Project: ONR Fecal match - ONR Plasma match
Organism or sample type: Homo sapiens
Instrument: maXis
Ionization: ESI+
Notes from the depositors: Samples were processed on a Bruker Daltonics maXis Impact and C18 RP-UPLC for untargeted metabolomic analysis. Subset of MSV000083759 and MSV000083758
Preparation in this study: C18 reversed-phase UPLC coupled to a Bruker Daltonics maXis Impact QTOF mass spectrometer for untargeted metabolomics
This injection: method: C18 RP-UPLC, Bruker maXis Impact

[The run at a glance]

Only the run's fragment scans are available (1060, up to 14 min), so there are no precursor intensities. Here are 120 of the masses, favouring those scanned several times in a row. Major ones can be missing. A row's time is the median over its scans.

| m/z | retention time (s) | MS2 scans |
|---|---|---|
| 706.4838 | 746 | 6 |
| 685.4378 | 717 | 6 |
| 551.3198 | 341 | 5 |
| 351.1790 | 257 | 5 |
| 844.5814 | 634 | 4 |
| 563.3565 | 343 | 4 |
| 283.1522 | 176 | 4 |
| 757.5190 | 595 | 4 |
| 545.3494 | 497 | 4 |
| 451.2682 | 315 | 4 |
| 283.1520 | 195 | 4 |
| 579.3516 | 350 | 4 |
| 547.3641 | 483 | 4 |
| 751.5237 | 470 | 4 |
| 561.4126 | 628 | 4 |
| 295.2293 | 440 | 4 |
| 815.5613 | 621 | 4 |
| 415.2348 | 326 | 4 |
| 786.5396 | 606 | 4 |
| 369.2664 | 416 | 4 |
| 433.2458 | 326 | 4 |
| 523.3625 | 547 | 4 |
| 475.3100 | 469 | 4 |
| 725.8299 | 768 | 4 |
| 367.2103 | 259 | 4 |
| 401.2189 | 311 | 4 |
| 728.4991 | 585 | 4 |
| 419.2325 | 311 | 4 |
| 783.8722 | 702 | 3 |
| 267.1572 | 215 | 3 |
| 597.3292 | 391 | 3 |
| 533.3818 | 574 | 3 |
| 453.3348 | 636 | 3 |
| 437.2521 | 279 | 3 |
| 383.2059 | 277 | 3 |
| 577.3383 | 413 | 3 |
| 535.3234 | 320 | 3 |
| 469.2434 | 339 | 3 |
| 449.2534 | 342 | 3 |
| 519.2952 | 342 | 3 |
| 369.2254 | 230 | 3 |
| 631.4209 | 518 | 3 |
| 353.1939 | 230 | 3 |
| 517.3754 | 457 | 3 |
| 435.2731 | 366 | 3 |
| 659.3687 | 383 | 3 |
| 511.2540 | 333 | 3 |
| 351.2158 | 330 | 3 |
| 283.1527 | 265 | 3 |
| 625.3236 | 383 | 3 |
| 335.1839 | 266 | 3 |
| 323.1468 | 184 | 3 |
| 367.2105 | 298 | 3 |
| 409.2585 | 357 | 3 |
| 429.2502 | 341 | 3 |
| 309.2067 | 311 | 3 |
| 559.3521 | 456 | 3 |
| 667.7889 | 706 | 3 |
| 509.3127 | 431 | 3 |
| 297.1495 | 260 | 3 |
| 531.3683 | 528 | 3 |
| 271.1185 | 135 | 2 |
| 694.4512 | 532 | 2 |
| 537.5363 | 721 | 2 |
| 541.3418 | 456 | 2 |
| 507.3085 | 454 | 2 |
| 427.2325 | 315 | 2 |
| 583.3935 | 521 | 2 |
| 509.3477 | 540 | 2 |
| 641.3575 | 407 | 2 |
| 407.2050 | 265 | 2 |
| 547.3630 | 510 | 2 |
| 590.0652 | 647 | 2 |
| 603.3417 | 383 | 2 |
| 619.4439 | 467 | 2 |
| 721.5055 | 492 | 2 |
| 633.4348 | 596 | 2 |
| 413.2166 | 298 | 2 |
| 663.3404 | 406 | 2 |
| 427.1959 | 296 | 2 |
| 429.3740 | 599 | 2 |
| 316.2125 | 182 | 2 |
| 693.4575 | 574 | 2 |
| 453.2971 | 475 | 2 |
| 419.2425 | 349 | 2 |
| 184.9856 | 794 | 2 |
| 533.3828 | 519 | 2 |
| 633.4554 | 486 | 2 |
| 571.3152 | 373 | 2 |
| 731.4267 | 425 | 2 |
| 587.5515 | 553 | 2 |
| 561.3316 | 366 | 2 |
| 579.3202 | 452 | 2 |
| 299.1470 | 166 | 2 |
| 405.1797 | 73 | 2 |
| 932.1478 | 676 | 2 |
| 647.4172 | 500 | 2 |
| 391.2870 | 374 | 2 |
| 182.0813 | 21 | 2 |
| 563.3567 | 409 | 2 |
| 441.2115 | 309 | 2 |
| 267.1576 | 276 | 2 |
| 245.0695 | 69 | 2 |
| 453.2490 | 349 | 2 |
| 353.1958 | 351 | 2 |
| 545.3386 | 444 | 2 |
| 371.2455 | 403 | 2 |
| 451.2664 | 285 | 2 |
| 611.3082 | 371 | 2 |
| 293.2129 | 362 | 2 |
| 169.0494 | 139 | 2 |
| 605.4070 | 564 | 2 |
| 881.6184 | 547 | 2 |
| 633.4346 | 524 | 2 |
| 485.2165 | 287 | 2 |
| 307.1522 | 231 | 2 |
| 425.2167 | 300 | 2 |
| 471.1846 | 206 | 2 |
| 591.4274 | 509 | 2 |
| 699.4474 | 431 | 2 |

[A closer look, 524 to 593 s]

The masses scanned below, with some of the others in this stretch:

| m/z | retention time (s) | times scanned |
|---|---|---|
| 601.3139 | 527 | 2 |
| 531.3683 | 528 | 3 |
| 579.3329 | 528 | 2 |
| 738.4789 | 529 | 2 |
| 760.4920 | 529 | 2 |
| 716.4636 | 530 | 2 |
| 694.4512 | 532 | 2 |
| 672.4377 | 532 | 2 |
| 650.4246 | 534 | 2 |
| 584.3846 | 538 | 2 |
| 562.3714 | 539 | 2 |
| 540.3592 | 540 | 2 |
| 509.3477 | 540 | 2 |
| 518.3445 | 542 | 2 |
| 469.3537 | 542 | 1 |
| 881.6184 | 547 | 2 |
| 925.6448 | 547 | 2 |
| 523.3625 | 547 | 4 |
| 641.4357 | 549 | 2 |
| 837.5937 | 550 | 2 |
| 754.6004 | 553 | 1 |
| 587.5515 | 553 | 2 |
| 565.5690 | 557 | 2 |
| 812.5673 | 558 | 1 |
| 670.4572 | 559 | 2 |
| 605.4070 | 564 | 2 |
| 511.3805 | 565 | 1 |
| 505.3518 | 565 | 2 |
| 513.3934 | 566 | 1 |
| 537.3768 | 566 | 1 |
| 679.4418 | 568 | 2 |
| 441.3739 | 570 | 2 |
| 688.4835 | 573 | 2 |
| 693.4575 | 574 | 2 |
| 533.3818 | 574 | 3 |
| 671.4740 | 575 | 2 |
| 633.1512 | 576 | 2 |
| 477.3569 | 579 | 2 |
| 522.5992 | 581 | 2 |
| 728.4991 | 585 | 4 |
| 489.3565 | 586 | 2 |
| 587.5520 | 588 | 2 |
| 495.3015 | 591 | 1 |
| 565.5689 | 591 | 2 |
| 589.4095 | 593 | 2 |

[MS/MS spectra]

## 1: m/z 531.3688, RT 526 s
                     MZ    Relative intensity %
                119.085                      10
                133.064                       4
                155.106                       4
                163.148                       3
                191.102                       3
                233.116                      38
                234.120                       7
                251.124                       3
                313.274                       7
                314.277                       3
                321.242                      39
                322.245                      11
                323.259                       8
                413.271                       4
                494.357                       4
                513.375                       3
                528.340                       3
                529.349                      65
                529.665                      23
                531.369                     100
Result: Ion C30H52NaO6+, likely [M+Na]+ of C30H52O6; structure open.

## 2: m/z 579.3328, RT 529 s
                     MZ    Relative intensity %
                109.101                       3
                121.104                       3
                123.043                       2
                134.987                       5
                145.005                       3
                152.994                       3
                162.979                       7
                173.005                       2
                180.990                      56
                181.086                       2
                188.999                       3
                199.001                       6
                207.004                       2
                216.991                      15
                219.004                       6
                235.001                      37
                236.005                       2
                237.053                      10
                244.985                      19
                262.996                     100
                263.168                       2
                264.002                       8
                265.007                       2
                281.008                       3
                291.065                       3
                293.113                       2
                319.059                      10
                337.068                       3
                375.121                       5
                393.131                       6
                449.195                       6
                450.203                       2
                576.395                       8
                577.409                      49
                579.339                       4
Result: Ion formula probably C28H52O10P+. Another ion of the same compound would help confirm this. Confidence 0.76.
Assigned peaks: m/z 449.195 C20H34O9P+; m/z 393.131 C16H26O9P+; m/z 244.985 C8H6O7P+; m/z 219.004 C7H8O6P+; m/z 216.991 C7H6O6P+; m/z 180.990 C4H6O6P+; m/z 162.979 C4H4O5P+

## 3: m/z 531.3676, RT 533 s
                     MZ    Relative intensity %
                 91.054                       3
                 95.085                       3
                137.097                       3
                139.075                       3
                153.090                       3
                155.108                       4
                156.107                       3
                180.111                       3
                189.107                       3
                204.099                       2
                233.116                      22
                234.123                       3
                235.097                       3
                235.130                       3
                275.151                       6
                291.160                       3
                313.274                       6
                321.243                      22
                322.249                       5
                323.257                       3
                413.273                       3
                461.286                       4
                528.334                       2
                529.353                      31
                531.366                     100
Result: Ion C30H52NaO6+, likely [M+Na]+ of C30H52O6; structure open. Confidence 0.90.
Assigned peaks: m/z 531.366 C30H52NaO6+ precursor; m/z 461.286 C25H42NaO6+; m/z 413.273 C24H38NaO4+; m/z 313.274 C19H37O3+; m/z 275.151 C13H23O6+; m/z 235.130 C12H20NaO3+; m/z 155.108 C9H15O2+; m/z 137.097 C9H13O+

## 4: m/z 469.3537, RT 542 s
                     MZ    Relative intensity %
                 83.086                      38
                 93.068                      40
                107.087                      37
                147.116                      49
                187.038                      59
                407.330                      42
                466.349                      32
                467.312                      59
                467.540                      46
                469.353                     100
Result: Ion formula probably C27H49O6+. This scan alone may not settle the call.

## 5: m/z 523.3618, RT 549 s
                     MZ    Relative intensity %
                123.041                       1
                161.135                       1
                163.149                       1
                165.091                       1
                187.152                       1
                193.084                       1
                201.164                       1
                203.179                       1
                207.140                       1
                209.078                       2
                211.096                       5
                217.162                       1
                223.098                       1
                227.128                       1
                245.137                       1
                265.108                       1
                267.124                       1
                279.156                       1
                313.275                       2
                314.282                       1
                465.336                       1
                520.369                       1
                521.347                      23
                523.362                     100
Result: Ion formula probably C28H52NaO7+.

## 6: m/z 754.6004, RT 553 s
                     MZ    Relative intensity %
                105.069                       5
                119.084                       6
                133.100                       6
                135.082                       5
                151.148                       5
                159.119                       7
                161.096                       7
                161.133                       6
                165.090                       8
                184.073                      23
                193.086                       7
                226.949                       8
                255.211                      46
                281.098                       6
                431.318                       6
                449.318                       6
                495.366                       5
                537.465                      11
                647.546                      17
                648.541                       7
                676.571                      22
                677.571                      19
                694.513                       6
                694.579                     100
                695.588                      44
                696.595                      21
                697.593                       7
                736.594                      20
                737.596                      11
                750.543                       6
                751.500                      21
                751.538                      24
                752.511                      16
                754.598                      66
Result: Ion formula probably C47H80NO6+. Confidence 0.59.
Assigned peaks: m/z 754.598 C47H80NO6+ precursor; m/z 736.594 C47H78NO5+; m/z 696.595 C45H78NO4+; m/z 694.579 C45H76NO4+; m/z 677.571 C42H77O6+; m/z 676.571 C45H74NO3+; m/z 648.541 C43H70NO3+; m/z 647.546 C44H71O3+; m/z 537.465 C37H61O2+; m/z 495.366 C29H51O6+; m/z 431.318 C27H43O4+; m/z 281.098 C21H13O+; m/z 255.211 C19H27+; m/z 193.086 C11H13O3+; m/z 165.090 C10H13O2+; m/z 161.133 C12H17+; m/z 161.096 C11H13O+; m/z 159.119 C12H15+; m/z 151.148 C11H19+; m/z 135.082 C9H11O+; m/z 133.100 C10H13+; m/z 119.084 C9H11+; m/z 105.069 C8H9+

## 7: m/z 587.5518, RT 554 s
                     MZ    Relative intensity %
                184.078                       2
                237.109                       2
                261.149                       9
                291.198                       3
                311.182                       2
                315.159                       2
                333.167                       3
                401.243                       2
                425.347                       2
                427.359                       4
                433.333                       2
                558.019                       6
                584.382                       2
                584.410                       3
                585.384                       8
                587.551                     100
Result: Composition C36H72N2NaO2+; not identified further. Another ion of the same compound would help confirm this.

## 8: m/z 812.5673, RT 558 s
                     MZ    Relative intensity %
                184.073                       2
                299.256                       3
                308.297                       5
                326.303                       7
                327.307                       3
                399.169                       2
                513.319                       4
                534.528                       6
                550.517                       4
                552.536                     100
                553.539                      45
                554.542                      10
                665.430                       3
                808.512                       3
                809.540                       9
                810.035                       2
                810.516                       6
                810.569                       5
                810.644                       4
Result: Ion C41H83NO12P+, likely [M+H]+ of C41H82NO12P; structure open. Confidence 0.83.
Assigned peaks: m/z 552.536 C35H70NO3+; m/z 534.528 C35H68NO2+; m/z 513.319 C24H50O9P+; m/z 326.303 C20H40NO2+; m/z 308.297 C20H38NO+

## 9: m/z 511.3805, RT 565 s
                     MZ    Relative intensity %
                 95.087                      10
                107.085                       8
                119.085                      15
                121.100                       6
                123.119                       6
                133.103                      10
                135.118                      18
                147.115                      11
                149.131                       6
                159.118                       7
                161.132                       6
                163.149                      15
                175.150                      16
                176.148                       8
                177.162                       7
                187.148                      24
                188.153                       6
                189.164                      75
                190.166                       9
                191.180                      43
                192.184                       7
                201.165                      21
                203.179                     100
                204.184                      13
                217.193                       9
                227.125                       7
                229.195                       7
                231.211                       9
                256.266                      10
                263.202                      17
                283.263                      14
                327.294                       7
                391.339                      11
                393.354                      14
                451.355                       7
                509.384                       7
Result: Composition C33H51O4+; not identified further. Confidence 1.00.
Assigned peaks: m/z 451.355 C31H47O2+; m/z 393.354 C29H45+; m/z 391.339 C29H43+; m/z 327.294 C20H39O3+; m/z 283.263 C18H35O2+; m/z 263.202 C17H27O2+; m/z 231.211 C17H27+; m/z 229.195 C17H25+; m/z 203.179 C15H23+; m/z 201.165 C15H21+; m/z 191.180 C14H23+; m/z 189.164 C14H21+; m/z 187.148 C14H19+; m/z 175.150 C13H19+; m/z 163.149 C12H19+; m/z 161.132 C12H17+; m/z 159.118 C12H15+; m/z 149.131 C11H17+; m/z 135.118 C10H15+; m/z 133.103 C10H13+; m/z 123.119 C9H15+; m/z 121.100 C9H13+; m/z 119.085 C9H11+; m/z 107.085 C8H11+; m/z 95.087 C7H11+

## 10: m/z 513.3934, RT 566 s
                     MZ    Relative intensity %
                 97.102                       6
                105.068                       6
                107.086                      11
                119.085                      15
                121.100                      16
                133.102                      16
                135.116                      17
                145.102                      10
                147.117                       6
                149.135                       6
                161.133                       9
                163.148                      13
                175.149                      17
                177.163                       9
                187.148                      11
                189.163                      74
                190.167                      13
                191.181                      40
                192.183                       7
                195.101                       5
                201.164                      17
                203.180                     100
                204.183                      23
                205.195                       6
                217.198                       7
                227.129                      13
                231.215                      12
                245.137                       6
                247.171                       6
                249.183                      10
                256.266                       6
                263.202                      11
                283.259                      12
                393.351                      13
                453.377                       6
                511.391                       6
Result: Composition C33H53O4+; not identified further. Confidence 1.00. Class: Prenol lipids.
Assigned peaks: m/z 453.377 C31H49O2+; m/z 393.351 C29H45+; m/z 263.202 C17H27O2+; m/z 247.171 C16H23O2+; m/z 227.129 C12H19O4+; m/z 217.198 C16H25+; m/z 205.195 C15H25+; m/z 203.180 C15H23+; m/z 201.164 C15H21+; m/z 195.101 C11H15O3+; m/z 191.181 C14H23+; m/z 189.163 C14H21+; m/z 187.148 C14H19+; m/z 177.163 C13H21+; m/z 175.149 C13H19+; m/z 163.148 C12H19+; m/z 161.133 C12H17+; m/z 149.135 C11H17+; m/z 147.117 C11H15+; m/z 145.102 C11H13+; m/z 135.116 C10H15+; m/z 133.102 C10H13+; m/z 119.085 C9H11+; m/z 107.086 C8H11+; m/z 97.102 C7H13+

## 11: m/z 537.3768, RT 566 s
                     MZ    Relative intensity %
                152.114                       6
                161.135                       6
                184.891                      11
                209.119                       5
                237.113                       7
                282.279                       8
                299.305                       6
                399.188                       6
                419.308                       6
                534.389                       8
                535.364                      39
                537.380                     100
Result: Ion formula probably C29H54NaO7+. This scan alone may not settle the call.

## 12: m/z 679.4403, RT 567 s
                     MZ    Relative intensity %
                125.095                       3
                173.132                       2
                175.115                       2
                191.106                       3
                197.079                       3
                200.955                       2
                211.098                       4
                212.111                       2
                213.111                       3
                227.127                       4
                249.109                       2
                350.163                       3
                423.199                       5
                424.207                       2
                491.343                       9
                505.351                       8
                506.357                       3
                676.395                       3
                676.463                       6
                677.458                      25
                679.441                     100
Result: Ion formula probably C36H64NaO10+. This scan alone may not settle the call. Confidence 0.74.
Assigned peaks: m/z 679.441 C36H64NaO10+ precursor; m/z 491.343 C29H47O6+; m/z 423.199 C20H32NaO8+; m/z 249.109 C12H18NaO4+; m/z 211.098 C11H15O4+; m/z 197.079 C8H14NaO4+; m/z 125.095 C6H14NaO+

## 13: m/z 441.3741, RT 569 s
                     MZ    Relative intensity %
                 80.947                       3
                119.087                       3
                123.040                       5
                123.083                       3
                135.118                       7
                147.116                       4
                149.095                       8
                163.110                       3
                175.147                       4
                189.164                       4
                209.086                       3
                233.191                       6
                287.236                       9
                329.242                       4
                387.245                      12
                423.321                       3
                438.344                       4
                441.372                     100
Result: Composition C30H49O2+; not identified further. This scan alone may not settle the call.

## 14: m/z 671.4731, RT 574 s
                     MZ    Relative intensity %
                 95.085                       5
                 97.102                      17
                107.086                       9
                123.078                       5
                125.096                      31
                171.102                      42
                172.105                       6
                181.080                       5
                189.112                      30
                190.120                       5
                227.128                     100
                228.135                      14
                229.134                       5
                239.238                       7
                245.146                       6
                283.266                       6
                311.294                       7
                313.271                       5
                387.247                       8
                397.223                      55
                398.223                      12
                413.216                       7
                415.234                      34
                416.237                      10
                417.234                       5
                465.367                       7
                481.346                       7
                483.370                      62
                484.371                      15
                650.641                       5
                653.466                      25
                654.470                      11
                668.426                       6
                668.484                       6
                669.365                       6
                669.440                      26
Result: Ion formula probably C37H67O10+.
Assigned peaks: m/z 653.466 C37H65O9+; m/z 483.370 C28H51O6+; m/z 415.234 C21H35O8+; m/z 413.216 C21H33O8+; m/z 397.223 C21H33O7+; m/z 313.271 C19H37O3+; m/z 311.294 C20H39O2+; m/z 283.266 C18H35O2+; m/z 239.238 C16H31O+; m/z 227.128 C12H19O4+; m/z 189.112 C9H17O4+; m/z 171.102 C9H15O3+; m/z 125.096 C8H13O+; m/z 107.086 C8H11+; m/z 97.102 C7H13+; m/z 95.085 C7H11+

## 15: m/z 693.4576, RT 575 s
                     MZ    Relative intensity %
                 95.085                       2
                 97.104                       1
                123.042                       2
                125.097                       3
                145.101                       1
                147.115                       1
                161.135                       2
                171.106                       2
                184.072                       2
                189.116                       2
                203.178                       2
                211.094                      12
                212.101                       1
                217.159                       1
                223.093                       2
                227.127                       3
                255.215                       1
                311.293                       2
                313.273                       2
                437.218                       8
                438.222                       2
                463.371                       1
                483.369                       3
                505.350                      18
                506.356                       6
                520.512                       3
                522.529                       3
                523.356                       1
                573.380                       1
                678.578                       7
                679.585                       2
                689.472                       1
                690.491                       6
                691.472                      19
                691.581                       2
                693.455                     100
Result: Composition C37H66NaO10+; not identified further. Confidence 0.96. Class: Glycerolipids. This scan alone may not settle the call.
Assigned peaks: m/z 693.455 C37H66NaO10+ precursor; m/z 523.356 C26H51O10+; m/z 437.218 C21H34NaO8+; m/z 313.273 C19H37O3+; m/z 311.293 C20H39O2+; m/z 223.093 C10H16NaO4+; m/z 211.094 C9H16NaO4+; m/z 161.135 C12H17+; m/z 125.097 C8H13O+; m/z 123.042 C5H8NaO2+

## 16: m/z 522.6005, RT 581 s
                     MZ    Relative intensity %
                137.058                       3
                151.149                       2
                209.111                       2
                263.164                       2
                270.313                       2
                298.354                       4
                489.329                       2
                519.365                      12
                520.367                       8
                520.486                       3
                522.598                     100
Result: Ion formula probably C36H76N+. This scan alone may not settle the call.

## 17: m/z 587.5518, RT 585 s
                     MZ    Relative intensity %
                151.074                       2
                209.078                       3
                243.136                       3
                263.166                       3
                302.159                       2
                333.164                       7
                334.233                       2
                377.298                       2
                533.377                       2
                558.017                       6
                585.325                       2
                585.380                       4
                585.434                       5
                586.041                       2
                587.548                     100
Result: Composition C36H72N2NaO2+; not identified further. Another ion of the same compound would help confirm this.

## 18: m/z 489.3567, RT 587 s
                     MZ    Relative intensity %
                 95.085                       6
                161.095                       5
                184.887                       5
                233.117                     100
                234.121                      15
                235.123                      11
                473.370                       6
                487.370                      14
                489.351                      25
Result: Ion formula probably C28H50NaO5+. Confidence 0.58.

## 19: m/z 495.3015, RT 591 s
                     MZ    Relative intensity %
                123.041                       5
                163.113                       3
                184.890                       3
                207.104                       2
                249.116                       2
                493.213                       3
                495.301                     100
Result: Composition C29H45NaO3P+; not identified further. Another ion of the same compound would help confirm this.

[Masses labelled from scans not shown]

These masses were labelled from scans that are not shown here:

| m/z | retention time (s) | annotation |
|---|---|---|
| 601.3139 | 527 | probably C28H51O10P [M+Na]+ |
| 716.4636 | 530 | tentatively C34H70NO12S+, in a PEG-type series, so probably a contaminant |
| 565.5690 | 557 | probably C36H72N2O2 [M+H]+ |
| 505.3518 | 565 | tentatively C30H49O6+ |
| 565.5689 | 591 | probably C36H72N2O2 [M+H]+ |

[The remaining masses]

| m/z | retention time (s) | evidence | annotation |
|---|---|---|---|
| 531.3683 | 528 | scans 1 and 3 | probably C30H52O6 [M+Na]+ |
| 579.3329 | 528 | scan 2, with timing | probably [M+H]+ of the molecule that gives 601.3139 (C28H51O10P) |
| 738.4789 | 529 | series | likely a PEG-type polymer or detergent, in a series 44.026 Da apart in neutral mass |
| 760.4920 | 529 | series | likely a PEG-type polymer or detergent, in a series 44.026 Da apart in neutral mass |
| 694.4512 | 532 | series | likely a PEG-type polymer or detergent, in a series 44.026 Da apart in neutral mass |
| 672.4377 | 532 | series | likely a PEG-type polymer or detergent, in a series 44.026 Da apart in neutral mass |
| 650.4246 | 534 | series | likely a PEG-type polymer or detergent, in a series 44.026 Da apart in neutral mass |
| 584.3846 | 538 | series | likely a PEG-type polymer or detergent, in a series 44.026 Da apart in neutral mass |
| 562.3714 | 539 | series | likely a PEG-type polymer or detergent, in a series 44.026 Da apart in neutral mass |
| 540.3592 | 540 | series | likely a PEG-type polymer or detergent, in a series 44.026 Da apart in neutral mass |
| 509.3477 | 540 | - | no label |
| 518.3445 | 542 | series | likely a PEG-type polymer or detergent, in a series 44.026 Da apart in neutral mass |
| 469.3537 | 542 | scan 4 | tentatively C27H49O6+ |
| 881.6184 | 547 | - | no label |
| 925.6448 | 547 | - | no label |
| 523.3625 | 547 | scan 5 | tentatively C28H52NaO7+ |
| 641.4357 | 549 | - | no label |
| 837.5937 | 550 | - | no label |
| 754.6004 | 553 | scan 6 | tentatively C47H80NO6+ |
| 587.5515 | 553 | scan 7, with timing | probably [M+Na]+ of the molecule that gives 565.5690 (C36H72N2O2) |
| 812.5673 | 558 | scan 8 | probably C41H82NO12P [M+H]+ |
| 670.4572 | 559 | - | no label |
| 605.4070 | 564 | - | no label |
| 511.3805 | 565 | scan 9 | C33H51O4+ |
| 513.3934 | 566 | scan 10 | C33H53O4+ |
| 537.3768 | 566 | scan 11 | tentatively C29H54NaO7+ |
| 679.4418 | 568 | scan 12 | tentatively C36H64NaO10+ |
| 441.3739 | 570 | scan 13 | probably C30H49O2+ |
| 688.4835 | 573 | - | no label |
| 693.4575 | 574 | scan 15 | probably C37H66NaO10+ |
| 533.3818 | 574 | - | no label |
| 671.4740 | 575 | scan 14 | tentatively C37H67O10+ |
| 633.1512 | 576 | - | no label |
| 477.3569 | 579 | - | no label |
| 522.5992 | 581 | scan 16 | tentatively C36H76N+ |
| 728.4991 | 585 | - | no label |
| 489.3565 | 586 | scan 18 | tentatively C28H50NaO5+ |
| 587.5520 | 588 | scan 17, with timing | probably [M+Na]+ of the molecule that gives 565.5689 (C36H72N2O2) |
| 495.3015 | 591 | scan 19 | probably C29H45NaO3P+ |
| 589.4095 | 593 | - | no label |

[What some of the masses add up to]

- At 527 s, 2 masses probably come from one molecule, C28H51O10P: 601.3139 [M+Na]+ and 579.3329 [M+H]+.
- At 557 s, 2 masses probably come from one molecule, C36H72N2O2: 565.5690 [M+H]+ and 587.5515 [M+Na]+.
- At 591 s, 2 masses probably come from one molecule, C36H72N2O2: 565.5689 [M+H]+ and 587.5520 [M+Na]+.